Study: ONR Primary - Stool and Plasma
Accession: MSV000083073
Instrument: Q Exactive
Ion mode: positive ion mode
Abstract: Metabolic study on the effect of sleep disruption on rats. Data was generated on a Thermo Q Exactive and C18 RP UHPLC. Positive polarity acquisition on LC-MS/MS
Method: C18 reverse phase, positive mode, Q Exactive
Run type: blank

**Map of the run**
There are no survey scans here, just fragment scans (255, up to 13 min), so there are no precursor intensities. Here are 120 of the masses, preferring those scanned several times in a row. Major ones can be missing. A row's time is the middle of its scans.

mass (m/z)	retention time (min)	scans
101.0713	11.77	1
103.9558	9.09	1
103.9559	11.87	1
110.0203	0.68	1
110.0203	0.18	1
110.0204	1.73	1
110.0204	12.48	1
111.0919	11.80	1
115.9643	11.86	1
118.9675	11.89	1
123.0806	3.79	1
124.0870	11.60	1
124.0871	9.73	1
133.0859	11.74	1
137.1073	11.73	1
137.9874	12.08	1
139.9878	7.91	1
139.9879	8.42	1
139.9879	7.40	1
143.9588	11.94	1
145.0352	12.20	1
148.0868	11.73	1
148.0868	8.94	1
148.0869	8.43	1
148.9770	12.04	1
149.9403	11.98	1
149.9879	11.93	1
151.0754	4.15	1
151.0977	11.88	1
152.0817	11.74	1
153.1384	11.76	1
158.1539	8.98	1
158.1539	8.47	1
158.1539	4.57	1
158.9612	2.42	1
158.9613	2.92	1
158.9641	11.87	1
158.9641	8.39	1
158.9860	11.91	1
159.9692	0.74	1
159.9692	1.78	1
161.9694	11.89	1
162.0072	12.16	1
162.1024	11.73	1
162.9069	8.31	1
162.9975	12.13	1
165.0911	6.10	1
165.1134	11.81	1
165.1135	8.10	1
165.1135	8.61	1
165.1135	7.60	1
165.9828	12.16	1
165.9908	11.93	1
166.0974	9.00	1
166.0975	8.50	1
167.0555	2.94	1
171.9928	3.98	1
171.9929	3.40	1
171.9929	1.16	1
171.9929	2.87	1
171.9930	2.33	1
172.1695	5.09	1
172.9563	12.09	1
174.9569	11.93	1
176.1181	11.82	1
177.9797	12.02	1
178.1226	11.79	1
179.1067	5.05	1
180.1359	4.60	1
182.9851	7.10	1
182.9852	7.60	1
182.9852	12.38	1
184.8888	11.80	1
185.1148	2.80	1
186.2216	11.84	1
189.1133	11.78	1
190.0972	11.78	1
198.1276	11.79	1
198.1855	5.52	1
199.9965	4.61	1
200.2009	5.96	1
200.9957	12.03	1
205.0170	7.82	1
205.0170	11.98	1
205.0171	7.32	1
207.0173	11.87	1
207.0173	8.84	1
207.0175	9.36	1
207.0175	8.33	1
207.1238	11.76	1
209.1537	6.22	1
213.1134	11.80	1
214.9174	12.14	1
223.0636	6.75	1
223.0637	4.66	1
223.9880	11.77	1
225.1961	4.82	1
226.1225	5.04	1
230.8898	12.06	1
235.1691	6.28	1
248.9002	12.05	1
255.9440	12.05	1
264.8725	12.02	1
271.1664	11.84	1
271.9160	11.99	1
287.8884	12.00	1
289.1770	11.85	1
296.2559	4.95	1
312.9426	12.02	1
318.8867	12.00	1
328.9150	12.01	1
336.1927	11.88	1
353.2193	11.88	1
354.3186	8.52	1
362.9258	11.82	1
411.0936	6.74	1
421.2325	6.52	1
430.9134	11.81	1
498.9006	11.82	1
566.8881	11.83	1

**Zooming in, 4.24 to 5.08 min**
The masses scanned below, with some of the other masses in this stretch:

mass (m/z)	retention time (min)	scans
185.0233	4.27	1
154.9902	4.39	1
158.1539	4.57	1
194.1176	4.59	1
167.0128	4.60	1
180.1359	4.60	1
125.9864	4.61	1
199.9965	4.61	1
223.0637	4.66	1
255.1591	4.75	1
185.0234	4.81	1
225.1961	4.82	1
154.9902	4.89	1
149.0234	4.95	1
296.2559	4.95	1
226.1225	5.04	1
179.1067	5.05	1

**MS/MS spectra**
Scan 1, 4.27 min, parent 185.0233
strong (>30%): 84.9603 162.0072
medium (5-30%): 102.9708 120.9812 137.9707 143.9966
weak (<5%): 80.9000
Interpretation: Probably not a sample metabolite as such: calcium adduct ion, CaC5H9N2O3+. Estimated probability 0.93.

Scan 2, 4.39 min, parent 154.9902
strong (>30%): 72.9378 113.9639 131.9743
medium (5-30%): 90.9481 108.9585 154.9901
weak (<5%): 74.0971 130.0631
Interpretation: Reads as inorganic or metal-containing ion. Estimated probability 0.80.

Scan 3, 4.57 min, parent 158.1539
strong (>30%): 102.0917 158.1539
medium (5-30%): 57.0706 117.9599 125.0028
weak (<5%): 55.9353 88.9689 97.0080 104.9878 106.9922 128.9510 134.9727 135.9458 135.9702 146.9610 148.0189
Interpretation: Ion C9H20NO+, likely [M+H]+ of C9H19NO; structure open. Estimated probability 0.87.
Peaks: 57.0706: C4H9+ (C5H11NO lost); 102.0917: C5H12NO+ (C4H8 lost); 158.1539: C9H20NO+ precursor
Ranked candidates for C9H19NO [M+H]+: 3-methyl-N-(2-methylpropyl)butanamide, CC(C)CNC(=O)CC(C)C, p=0.06; N-(2-methylpropyl)pentanamide, CCCCC(=O)NCC(C)C, p=0.06; N,N-dibutylformamide, CCCCN(C=O)CCCC, p=0.05; not listed, p=0.83

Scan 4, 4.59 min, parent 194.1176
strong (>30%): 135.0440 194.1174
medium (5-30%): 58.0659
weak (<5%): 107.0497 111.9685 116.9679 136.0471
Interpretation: [M]+ of C11H16NO2; best candidate, uncertain: (4-carboxyphenyl)methyl-trimethylazanium, C[N+](C)(C)Cc1ccc(C(=O)O)cc1. Estimated probability 0.58.
Peaks: 58.0659: C3H8N+ (C8H8O2 lost); 135.0440: C8H7O2+ (C3H9N lost); 194.1174: C11H16NO2+ precursor
Ranked candidates for C11H16NO2 [M]+: (4-carboxyphenyl)methyl-trimethylazanium, C[N+](C)(C)Cc1ccc(C(=O)O)cc1, p=0.58; (3-carboxyphenyl)methyl-trimethylazanium, C[N+](C)(C)Cc1cccc(C(=O)O)c1, p=0.06; not listed, p=0.36

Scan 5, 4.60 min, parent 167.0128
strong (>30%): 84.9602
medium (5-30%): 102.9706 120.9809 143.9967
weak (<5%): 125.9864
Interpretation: Reads as inorganic or metal-containing ion. Estimated probability 0.80.

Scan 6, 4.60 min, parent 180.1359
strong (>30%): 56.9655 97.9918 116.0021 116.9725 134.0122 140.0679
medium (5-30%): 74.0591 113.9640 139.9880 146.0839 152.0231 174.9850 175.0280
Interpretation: Comes out with scan 3, and together they fit one molecule, C9H19NO, as [M+H]+ there and [M+Na]+ here. That would make the ion C9H19NNaO+.

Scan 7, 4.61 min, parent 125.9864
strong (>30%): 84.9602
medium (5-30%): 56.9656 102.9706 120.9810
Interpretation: Probably not a sample metabolite as such: calcium adduct ion, CaC3H4NO2+. Estimated probability 0.65.

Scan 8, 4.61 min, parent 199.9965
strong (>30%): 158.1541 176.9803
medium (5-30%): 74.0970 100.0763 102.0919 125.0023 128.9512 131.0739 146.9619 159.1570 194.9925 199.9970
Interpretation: No confident formula. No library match.

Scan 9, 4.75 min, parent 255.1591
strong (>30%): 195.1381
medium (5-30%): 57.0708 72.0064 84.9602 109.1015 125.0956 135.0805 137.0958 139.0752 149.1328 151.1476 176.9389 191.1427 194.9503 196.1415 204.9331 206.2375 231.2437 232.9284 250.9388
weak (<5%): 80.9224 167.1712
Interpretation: Ion C14H23O4+, likely [M+H]+ of C14H22O4; structure open. Estimated probability 0.89.
Peaks: 57.0708: C4H9+ (C10H14O4 lost); 109.1015: C8H13+ (C6H10O4 lost); 125.0956: C8H13O+ (C6H10O3 lost); 135.0805: C9H11O+ (C5H12O3 lost); 137.0958: C9H13O+ (C5H10O3 lost); 139.0752: C8H11O2+ (C6H12O2 lost); 149.1328: C11H17+ (C3H6O4 lost); 151.1476: C11H19+ (C3H4O4 lost); 191.1427: C13H19O+ (CH2O2 + H2O lost); 195.1381: C12H19O2+ (C2H4O2 lost)

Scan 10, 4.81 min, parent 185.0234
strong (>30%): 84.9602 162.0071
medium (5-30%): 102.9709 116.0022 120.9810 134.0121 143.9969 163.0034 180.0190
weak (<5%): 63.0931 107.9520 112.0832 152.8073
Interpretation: Probably not a sample metabolite as such: calcium adduct ion, CaC5H9N2O3+. Estimated probability 0.93.

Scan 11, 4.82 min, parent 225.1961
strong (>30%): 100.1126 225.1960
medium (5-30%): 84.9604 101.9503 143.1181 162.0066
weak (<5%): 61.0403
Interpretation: [M+H]+ of C13H24N2O, probably Dicyclohexylurea, O=C(NC1CCCCC1)NC1CCCCC1. Estimated probability 0.89. Class: Organic carbonic acids and derivatives.
Peaks: 100.1126: C6H14N+ (*NC1CCCCC1); 143.1181: C7H15N2O+ (*NC(=O)NC1CCCCC1); 225.1960: C13H25N2O+ precursor
Ranked candidates for C13H24N2O [M+H]+: Dicyclohexylurea, O=C(NC1CCCCC1)NC1CCCCC1, p=0.89; not listed, p=0.11

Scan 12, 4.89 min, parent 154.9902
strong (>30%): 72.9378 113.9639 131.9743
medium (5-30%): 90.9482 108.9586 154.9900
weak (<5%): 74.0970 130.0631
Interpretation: Reads as inorganic or metal-containing ion. Estimated probability 0.80.

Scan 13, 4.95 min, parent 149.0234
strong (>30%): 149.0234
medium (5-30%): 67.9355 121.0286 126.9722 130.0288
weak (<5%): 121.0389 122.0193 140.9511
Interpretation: Ion formula C8H5O3+; adduct and structure open. This scan alone may not settle the call.

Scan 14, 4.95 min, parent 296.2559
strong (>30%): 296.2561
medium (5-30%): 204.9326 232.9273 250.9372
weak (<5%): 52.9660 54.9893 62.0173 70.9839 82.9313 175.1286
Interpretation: Ion formula C16H35NNaO2+; adduct and structure open. This ion alone may not settle the call.

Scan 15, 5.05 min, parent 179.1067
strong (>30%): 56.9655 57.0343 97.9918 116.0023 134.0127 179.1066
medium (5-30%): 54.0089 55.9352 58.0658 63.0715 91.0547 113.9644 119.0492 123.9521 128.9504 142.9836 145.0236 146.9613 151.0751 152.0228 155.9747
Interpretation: Ion C11H15O2+, likely [M+H]+ of C11H14O2; structure open. Much of the strong signal is not assigned to this ion.

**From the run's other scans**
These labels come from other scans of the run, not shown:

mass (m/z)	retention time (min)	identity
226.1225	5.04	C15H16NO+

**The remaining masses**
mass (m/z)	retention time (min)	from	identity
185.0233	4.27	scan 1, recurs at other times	probably a calcium adduct ion (perhaps background, or a peak's tail)
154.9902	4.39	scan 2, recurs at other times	probably an inorganic or metal-containing ion (perhaps background, or a peak's tail)
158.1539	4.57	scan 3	probably C9H19NO [M+H]+
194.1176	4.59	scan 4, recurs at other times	tentatively (4-carboxyphenyl)methyl-trimethylazanium, C11H16NO2 [M]+, usually a lab contaminant (perhaps background, or a peak's tail)
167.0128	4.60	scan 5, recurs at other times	probably an inorganic or metal-containing ion (perhaps background, or a peak's tail)
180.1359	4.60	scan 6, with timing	probably [M+Na]+ of the molecule that gives 158.1539 (C9H19NO)
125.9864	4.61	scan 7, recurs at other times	probably a calcium adduct ion (perhaps background, or a peak's tail)
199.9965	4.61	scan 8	unknown
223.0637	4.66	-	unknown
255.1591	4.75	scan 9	probably C14H22O4 [M+H]+
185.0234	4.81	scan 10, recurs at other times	probably a calcium adduct ion (perhaps background, or a peak's tail)
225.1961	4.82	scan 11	likely Dicyclohexylurea, C13H24N2O [M+H]+, usually a lab contaminant
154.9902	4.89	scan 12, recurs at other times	probably an inorganic or metal-containing ion (perhaps background, or a peak's tail)
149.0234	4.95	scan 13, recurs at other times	probably C8H5O3+ (perhaps background, or a peak's tail)
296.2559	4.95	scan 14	probably C16H35NNaO2+
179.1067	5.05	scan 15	probably C11H14O2 [M+H]+ (the spectrum may be mixed)

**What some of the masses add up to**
- At 4.57 min, 2 masses probably come from one molecule, C9H19NO: 158.1539 [M+H]+ and 180.1359 [M+Na]+.